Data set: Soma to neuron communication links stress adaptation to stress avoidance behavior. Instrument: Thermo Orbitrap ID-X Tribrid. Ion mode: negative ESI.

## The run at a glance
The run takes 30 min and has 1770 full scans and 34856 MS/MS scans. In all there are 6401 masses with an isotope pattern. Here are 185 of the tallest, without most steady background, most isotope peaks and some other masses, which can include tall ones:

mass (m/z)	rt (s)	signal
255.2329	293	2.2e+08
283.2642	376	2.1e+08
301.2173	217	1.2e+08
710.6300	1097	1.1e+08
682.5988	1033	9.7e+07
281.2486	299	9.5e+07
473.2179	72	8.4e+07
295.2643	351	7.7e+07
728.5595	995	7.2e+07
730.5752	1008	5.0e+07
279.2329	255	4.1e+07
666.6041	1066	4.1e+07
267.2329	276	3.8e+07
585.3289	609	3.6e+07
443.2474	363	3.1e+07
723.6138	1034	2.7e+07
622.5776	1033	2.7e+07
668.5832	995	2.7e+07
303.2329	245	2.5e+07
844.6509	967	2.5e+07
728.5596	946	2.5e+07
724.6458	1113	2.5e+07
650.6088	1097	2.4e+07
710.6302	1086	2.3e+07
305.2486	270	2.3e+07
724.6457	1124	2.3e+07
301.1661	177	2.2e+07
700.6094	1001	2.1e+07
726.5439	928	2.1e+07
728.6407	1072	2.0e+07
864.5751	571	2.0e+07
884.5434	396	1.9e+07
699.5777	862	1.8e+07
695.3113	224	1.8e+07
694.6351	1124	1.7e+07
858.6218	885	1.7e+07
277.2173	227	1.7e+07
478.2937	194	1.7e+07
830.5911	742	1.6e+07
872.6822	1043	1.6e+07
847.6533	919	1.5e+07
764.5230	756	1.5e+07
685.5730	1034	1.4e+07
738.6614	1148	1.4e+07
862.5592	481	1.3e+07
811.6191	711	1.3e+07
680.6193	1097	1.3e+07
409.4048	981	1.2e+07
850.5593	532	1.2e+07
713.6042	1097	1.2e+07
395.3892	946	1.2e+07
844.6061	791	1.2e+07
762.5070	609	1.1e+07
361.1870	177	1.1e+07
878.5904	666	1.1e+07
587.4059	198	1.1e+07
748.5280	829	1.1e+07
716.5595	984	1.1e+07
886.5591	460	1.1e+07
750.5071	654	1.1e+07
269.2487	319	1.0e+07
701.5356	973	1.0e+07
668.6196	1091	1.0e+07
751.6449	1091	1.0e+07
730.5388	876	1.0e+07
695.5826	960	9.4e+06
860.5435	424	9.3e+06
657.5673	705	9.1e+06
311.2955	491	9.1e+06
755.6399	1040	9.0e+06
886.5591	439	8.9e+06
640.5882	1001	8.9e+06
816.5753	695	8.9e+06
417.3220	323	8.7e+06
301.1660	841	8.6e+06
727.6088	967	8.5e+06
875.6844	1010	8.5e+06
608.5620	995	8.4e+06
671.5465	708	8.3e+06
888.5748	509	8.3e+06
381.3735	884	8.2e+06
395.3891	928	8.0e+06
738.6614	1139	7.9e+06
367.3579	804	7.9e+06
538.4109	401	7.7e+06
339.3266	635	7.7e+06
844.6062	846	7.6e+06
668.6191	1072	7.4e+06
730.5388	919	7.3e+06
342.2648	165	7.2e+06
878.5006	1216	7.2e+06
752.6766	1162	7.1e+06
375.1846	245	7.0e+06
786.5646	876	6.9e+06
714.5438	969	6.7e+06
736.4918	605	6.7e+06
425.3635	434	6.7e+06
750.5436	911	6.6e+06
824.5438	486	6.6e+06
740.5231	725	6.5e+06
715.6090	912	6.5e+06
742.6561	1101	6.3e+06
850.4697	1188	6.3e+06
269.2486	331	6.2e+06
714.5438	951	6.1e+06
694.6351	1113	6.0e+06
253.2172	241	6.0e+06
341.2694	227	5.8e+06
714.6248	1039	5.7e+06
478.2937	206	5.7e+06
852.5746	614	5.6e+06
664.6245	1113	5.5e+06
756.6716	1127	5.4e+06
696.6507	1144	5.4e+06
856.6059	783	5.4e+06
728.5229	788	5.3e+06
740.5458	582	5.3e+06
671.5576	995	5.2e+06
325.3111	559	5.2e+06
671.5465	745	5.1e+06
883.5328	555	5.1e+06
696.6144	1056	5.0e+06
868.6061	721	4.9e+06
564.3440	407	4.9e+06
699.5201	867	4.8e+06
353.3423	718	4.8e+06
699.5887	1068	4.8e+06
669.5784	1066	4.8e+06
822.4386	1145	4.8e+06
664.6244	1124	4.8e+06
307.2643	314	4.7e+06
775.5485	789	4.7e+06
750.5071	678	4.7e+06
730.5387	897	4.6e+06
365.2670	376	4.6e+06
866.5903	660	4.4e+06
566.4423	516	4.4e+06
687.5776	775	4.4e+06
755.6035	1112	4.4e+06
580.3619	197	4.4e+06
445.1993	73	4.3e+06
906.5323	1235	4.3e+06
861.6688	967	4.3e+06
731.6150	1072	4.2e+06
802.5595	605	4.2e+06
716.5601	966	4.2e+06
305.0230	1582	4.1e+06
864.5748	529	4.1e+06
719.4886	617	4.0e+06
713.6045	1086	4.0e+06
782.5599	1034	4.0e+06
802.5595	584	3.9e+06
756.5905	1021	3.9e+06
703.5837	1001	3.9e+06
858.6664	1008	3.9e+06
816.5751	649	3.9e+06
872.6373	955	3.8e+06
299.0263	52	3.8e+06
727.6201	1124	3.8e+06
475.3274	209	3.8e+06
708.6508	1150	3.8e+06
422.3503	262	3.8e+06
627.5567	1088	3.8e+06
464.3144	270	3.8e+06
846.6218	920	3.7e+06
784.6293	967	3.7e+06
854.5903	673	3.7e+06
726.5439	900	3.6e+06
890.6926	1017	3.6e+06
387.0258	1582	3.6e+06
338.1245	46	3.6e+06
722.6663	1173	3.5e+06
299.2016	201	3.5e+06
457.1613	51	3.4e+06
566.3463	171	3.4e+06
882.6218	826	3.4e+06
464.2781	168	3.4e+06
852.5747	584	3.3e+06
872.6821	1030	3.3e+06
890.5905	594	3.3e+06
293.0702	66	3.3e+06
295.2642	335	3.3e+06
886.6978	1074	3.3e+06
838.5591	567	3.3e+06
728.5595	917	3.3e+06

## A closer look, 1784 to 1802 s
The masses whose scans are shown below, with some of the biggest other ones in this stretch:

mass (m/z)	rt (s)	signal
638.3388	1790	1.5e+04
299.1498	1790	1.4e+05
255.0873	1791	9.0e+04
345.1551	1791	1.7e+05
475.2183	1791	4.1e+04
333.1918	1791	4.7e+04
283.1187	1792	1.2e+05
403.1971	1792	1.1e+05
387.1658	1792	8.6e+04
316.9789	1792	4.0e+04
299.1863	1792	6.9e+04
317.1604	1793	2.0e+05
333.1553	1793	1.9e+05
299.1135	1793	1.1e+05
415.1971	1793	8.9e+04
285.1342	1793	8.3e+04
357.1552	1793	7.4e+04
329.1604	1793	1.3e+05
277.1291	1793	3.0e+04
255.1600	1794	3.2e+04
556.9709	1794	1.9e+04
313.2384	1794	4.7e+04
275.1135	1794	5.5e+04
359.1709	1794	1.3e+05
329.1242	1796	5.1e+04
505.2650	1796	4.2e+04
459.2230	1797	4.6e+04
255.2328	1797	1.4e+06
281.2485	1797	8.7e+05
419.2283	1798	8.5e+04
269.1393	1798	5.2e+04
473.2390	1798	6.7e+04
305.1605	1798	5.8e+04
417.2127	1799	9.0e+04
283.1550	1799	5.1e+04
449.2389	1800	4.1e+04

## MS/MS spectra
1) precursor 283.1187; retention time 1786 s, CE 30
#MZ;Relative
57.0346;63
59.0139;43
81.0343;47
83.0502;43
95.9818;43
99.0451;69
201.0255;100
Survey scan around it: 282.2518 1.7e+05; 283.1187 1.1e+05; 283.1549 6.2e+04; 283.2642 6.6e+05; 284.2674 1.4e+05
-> Tentative composition C14H19O6-. A better scan would help confirm this. The spectrum may be mixed.
Peaks: 99.0451 C5H7O2-; 83.0502 C5H7O-; 81.0343 C5H5O-; 59.0139 C2H3O2-; 57.0346 C3H5O-

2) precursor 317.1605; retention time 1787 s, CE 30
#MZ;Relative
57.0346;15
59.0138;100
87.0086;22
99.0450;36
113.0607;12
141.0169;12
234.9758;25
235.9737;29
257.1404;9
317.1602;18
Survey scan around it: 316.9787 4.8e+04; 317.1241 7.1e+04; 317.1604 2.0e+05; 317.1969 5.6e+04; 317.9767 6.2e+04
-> Tentative composition C15H25O7-.
Peaks: 317.1602 C15H25O7- (precursor); 257.1404 C13H21O5-; 113.0607 C6H9O2-; 99.0450 C5H7O2-; 87.0086 C3H3O3-; 59.0138 C2H3O2-; 57.0346 C3H5O-

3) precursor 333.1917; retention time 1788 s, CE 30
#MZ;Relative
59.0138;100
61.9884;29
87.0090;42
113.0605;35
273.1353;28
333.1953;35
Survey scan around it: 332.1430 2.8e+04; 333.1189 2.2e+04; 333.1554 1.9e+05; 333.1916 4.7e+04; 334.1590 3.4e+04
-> Tentative composition C16H29O7-. A better scan would help confirm this. The spectrum may be mixed.
Peaks: 333.1953 C16H29O7- (precursor); 273.1353 C13H21O6-; 113.0605 C6H9O2-; 87.0090 C3H3O3-; 59.0138 C2H3O2-

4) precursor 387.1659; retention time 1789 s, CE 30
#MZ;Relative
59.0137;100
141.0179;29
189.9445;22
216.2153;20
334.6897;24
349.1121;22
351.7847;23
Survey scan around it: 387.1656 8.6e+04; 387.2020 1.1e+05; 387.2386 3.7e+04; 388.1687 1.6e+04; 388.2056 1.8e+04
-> Tentative composition C18H27O9-. A better scan would help confirm this. The spectrum may be mixed.

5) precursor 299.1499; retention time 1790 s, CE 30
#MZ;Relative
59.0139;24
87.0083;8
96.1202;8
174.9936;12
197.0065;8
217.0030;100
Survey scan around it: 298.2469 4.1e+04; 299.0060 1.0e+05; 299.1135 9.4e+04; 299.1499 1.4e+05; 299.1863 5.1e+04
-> Tentative composition C15H23O6-. This ion alone may not settle the call. Some main peaks are unassigned, so the spectrum may be mixed. The spectrum may be mixed.

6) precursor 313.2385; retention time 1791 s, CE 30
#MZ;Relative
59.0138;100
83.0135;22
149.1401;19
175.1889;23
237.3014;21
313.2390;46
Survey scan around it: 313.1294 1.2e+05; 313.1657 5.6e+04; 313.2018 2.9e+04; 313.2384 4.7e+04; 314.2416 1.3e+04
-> Tentative composition C18H33O4-. The spectrum may be mixed.
Peaks: 313.2390 C18H33O4- (precursor); 83.0135 C4H3O2-; 59.0138 C2H3O2-

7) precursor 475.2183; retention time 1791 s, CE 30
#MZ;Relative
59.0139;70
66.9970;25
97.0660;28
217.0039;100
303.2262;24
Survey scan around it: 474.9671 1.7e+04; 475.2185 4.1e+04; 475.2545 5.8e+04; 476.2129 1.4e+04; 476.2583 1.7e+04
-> Tentative composition C22H35O11-. This ion alone may not settle the call. Some main peaks are unassigned, so the spectrum may be mixed. The spectrum may be mixed.

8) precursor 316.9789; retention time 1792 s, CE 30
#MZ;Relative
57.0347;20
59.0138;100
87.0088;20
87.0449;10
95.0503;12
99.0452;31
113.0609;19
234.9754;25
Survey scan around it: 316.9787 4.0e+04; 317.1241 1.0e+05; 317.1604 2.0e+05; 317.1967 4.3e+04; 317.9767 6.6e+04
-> Reads as salt cluster ion (C2H11O9Na6-). The spectrum may be mixed.

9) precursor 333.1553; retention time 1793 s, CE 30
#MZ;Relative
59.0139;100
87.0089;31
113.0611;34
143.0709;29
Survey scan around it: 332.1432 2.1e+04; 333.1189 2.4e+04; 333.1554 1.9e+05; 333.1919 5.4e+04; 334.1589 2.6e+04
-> Tentative composition C15H25O8-.
Peaks: 143.0709 C7H11O3-; 113.0611 C6H9O2-; 87.0089 C3H3O3-; 59.0139 C2H3O2-

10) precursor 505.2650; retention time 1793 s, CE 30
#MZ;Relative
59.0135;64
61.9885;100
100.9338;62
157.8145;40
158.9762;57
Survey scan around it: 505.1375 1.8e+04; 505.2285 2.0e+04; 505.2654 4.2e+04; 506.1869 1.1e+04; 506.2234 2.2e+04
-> Tentative composition C24H41O11-. This ion alone may not settle the call. Some main peaks are unassigned, so the spectrum may be mixed. The spectrum may be mixed.

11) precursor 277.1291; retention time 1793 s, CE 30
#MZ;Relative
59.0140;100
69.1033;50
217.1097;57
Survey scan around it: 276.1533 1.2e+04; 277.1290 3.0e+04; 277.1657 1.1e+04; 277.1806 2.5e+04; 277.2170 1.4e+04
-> Ion formula C12H21O7-; adduct and structure open. The spectrum may be mixed.

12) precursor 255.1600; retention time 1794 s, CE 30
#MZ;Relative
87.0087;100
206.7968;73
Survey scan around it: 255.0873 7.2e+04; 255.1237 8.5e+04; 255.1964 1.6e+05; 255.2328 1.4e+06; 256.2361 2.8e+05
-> Ion formula C14H23O4-; adduct and structure open. This ion alone may not settle the call.
Peaks: 87.0087 C3H3O3-

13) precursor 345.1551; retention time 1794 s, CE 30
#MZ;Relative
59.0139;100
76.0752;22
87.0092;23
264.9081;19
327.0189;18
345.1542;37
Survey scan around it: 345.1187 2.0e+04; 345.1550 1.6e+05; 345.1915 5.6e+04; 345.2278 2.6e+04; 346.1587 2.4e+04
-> Tentative composition C16H25O8-.
Peaks: 345.1542 C16H25O8- (precursor); 87.0092 C3H3O3-; 59.0139 C2H3O2-

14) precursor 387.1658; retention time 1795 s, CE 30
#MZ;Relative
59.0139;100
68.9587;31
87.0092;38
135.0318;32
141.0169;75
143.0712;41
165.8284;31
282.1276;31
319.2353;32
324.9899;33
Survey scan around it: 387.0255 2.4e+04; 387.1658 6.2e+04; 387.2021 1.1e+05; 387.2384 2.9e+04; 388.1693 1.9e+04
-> Tentative composition C18H27O9-. A better scan would help confirm this. Some main peaks are unassigned, so the spectrum may be mixed. The spectrum may be mixed.

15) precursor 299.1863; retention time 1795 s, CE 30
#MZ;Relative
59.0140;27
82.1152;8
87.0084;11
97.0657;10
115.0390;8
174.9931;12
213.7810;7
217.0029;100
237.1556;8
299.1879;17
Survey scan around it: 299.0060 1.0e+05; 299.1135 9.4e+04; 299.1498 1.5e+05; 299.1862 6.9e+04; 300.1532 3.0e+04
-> Tentative composition C16H27O5-. This ion alone may not settle the call. Some main peaks are unassigned, so the spectrum may be mixed. The spectrum may be mixed.

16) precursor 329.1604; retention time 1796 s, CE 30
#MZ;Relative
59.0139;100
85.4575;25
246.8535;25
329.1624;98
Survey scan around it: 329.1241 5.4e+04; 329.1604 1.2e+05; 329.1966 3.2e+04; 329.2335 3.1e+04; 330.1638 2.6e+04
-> Ion formula C16H25O7-; adduct and structure open. A better scan would help confirm this.
Peaks: 329.1624 C16H25O7- (precursor); 59.0139 C2H3O2-

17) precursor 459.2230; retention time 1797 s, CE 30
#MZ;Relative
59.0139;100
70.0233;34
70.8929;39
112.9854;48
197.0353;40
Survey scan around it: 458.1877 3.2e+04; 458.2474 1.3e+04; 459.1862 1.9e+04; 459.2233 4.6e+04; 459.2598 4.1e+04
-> Tentative composition C22H35O10-. This ion alone may not settle the call. Some main peaks are unassigned, so the spectrum may be mixed. The spectrum may be mixed.

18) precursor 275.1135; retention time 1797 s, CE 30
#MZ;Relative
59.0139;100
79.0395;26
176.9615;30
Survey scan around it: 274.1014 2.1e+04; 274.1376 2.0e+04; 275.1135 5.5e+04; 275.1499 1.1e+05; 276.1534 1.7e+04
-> Tentative composition C12H19O7-. The spectrum may be mixed.
Peaks: 79.0395 C2H7O3-; 59.0139 C2H3O2-

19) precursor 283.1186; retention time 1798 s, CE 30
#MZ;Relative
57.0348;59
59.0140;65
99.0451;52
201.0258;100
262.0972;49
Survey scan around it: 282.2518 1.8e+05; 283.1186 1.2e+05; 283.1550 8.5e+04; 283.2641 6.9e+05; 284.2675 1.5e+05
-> Tentative composition C14H19O6-. The spectrum may be mixed.
Peaks: 99.0451 C5H7O2-; 59.0140 C2H3O2-; 57.0348 C3H5O-

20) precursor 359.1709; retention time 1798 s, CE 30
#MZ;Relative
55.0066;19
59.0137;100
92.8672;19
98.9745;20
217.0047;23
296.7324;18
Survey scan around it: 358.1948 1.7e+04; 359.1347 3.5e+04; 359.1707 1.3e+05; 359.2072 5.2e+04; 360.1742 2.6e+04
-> Tentative composition C17H27O8-. A better scan would help confirm this.
Peaks: 59.0137 C2H3O2-

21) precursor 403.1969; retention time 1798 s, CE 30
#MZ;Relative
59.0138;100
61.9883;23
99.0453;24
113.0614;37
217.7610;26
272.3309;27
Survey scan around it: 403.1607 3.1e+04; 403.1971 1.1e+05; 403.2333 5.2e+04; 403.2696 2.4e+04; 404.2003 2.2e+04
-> Tentative composition C19H31O9-.
Peaks: 113.0614 C6H9O2-; 99.0453 C5H7O2-; 59.0138 C2H3O2-

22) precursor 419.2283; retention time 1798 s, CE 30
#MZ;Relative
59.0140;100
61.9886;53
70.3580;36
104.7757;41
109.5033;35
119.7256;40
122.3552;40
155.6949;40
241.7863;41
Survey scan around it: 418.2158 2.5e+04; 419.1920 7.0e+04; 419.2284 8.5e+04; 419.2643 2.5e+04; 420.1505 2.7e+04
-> Tentative composition C20H35O9-. Some main peaks are unassigned, so the spectrum may be mixed. The spectrum may be mixed.

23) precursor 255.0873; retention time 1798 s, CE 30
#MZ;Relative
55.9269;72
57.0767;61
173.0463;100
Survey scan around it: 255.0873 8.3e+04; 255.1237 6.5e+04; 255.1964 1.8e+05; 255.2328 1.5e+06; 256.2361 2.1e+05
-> Tentative composition C12H15O6-. The spectrum may be mixed.

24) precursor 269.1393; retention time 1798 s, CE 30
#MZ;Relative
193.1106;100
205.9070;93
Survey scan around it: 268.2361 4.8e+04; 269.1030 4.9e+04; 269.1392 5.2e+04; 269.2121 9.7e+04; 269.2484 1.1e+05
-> Tentative composition C14H21O5-. A better scan would help confirm this. The spectrum may be mixed.

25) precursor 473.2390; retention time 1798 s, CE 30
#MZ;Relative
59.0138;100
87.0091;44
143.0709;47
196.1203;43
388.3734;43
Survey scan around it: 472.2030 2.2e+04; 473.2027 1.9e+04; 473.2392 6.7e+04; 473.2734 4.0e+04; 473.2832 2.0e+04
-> Tentative composition C23H37O10-. This ion alone may not settle the call. The spectrum may be mixed.
Peaks: 143.0709 C7H11O3-; 87.0091 C3H3O3-; 59.0138 C2H3O2-

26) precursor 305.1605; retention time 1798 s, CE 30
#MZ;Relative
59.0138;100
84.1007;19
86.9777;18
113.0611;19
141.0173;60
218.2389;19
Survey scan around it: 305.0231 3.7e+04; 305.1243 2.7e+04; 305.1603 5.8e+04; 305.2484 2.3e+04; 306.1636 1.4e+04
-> Tentative composition C14H25O7-. This ion alone may not settle the call. The spectrum may be mixed.
Peaks: 113.0611 C6H9O2-; 59.0138 C2H3O2-

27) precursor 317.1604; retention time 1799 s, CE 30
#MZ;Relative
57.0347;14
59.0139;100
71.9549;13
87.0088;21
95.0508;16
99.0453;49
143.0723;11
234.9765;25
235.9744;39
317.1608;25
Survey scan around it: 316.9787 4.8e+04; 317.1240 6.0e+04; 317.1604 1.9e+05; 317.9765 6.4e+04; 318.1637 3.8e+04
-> Tentative composition C15H25O7-.
Peaks: 317.1608 C15H25O7- (precursor); 143.0723 C7H11O3-; 99.0453 C5H7O2-; 95.0508 C6H7O-; 87.0088 C3H3O3-; 59.0139 C2H3O2-; 57.0347 C3H5O-

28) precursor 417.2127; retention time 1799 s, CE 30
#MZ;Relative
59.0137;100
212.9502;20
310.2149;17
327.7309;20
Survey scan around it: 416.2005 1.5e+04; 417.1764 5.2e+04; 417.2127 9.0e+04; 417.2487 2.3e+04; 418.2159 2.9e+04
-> Ion formula C20H33O9-; adduct and structure open. A better scan would help confirm this.
Peaks: 310.2149 C18H30O4-•; 59.0137 C2H3O2-

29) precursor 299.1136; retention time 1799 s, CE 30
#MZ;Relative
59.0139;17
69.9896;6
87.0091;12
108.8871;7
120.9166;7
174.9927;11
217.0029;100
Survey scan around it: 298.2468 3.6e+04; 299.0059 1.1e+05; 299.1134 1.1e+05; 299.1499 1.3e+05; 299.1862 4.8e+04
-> Tentative composition C14H19O7-. This ion alone may not settle the call. Some main peaks are unassigned, so the spectrum may be mixed. The spectrum may be mixed.

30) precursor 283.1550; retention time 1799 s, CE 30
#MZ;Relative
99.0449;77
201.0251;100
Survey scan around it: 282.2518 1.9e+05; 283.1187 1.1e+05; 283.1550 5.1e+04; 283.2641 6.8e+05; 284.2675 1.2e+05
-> Tentative composition C15H23O5-. A better scan would help confirm this. The spectrum may be mixed.

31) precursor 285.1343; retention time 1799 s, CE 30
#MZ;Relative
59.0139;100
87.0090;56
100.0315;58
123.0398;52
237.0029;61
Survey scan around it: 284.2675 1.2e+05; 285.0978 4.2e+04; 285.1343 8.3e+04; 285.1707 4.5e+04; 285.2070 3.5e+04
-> Tentative composition C14H21O6-. A better scan would help confirm this. The spectrum may be mixed.
Peaks: 87.0090 C3H3O3-; 59.0139 C2H3O2-

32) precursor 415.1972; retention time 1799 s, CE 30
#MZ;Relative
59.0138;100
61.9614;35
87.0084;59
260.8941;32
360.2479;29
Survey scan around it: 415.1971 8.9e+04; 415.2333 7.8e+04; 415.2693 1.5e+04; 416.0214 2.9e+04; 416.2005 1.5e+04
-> Ion formula C20H31O9-; adduct and structure open. A better scan would help confirm this. The spectrum may be mixed.
Peaks: 87.0084 C3H3O3-; 59.0138 C2H3O2-

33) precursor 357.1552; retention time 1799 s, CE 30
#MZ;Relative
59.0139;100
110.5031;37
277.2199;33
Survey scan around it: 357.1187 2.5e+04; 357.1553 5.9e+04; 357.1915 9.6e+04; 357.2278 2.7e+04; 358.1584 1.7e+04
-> Ion formula C17H25O8-; adduct and structure open. A better scan would help confirm this. The spectrum may be mixed.
Peaks: 59.0139 C2H3O2-

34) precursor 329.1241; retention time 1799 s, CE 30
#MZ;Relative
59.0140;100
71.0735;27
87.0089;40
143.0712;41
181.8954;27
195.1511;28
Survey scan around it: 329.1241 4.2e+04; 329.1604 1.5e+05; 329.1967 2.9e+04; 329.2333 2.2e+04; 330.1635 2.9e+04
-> Tentative composition C15H21O8-. A better scan would help confirm this. The spectrum may be mixed.
Peaks: 143.0712 C7H11O3-; 87.0089 C3H3O3-; 59.0140 C2H3O2-

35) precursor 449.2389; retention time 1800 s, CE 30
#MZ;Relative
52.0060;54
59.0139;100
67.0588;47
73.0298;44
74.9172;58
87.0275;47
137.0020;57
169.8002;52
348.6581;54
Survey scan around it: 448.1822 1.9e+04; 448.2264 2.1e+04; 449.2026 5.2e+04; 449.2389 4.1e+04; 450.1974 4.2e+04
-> Tentative composition C21H37O10-. This ion alone may not settle the call. Some main peaks are unassigned, so the spectrum may be mixed. The spectrum may be mixed.

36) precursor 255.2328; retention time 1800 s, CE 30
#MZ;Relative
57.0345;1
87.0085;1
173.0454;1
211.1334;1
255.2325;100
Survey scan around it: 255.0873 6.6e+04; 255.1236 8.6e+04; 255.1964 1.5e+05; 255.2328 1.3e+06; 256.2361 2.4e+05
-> Tentative composition C16H31O2-.

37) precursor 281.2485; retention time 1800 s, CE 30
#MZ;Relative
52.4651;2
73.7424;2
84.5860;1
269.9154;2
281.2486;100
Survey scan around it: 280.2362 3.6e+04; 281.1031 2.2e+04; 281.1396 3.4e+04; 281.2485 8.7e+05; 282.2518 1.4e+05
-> Tentative composition C18H33O2-. This ion alone may not settle the call.

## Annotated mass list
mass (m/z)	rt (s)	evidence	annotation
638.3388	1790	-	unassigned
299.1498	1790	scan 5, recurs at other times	tentatively C15H23O6- (the spectrum may be mixed) (perhaps background, or a peak's tail)
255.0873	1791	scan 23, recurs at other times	tentatively C12H15O6- (the spectrum may be mixed) (perhaps background, or a peak's tail)
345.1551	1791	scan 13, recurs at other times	tentatively C16H25O8- (perhaps background, or a peak's tail)
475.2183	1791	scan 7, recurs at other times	tentatively C22H35O11- (the spectrum may be mixed) (perhaps background, or a peak's tail)
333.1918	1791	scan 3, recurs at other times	tentatively C16H29O7- (the spectrum may be mixed) (perhaps background, or a peak's tail)
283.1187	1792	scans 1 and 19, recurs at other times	tentatively C14H19O6- (the spectrum may be mixed) (perhaps background, or a peak's tail)
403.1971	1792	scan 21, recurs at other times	tentatively C19H31O9- (perhaps background, or a peak's tail)
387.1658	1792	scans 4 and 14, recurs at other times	tentatively C18H27O9- (the spectrum may be mixed) (perhaps background, or a peak's tail)
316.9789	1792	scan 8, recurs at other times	probably a salt cluster ion (perhaps background, or a peak's tail)
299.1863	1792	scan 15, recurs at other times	tentatively C16H27O5- (the spectrum may be mixed) (perhaps background, or a peak's tail)
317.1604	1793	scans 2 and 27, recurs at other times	tentatively C15H25O7- (perhaps background, or a peak's tail)
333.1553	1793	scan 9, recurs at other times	tentatively C15H25O8- (perhaps background, or a peak's tail)
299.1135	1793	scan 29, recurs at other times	tentatively C14H19O7- (the spectrum may be mixed) (perhaps background, or a peak's tail)
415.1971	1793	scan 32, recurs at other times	probably C20H31O9- (the spectrum may be mixed) (perhaps background, or a peak's tail)
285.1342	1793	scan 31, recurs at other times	tentatively C14H21O6- (the spectrum may be mixed) (perhaps background, or a peak's tail)
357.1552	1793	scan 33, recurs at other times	probably C17H25O8- (the spectrum may be mixed) (perhaps background, or a peak's tail)
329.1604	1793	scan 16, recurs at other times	probably C16H25O7- (perhaps background, or a peak's tail)
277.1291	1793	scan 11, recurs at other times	probably C12H21O7- (the spectrum may be mixed) (perhaps background, or a peak's tail)
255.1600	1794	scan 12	probably C14H23O4-
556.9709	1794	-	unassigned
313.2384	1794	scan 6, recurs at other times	tentatively C18H33O4- (the spectrum may be mixed) (perhaps background, or a peak's tail)
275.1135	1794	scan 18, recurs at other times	tentatively C12H19O7- (the spectrum may be mixed) (perhaps background, or a peak's tail)
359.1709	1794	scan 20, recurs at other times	tentatively C17H27O8- (perhaps background, or a peak's tail)
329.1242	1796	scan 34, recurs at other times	tentatively C15H21O8- (the spectrum may be mixed) (perhaps background, or a peak's tail)
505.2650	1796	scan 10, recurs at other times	tentatively C24H41O11- (the spectrum may be mixed) (perhaps background, or a peak's tail)
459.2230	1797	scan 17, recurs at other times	tentatively C22H35O10- (the spectrum may be mixed) (perhaps background, or a peak's tail)
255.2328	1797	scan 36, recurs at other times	tentatively C16H31O2- (perhaps background, or a peak's tail)
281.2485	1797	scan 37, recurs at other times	tentatively C18H33O2- (perhaps background, or a peak's tail)
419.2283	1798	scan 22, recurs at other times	tentatively C20H35O9- (the spectrum may be mixed) (perhaps background, or a peak's tail)
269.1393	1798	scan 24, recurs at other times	tentatively C14H21O5- (the spectrum may be mixed) (perhaps background, or a peak's tail)
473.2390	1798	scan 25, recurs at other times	tentatively C23H37O10- (the spectrum may be mixed) (perhaps background, or a peak's tail)
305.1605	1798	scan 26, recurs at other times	tentatively C14H25O7- (the spectrum may be mixed) (perhaps background, or a peak's tail)
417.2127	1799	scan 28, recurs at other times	probably C20H33O9- (perhaps background, or a peak's tail)
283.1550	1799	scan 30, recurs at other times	tentatively C15H23O5- (the spectrum may be mixed) (perhaps background, or a peak's tail)
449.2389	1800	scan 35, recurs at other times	tentatively C21H37O10- (the spectrum may be mixed) (perhaps background, or a peak's tail)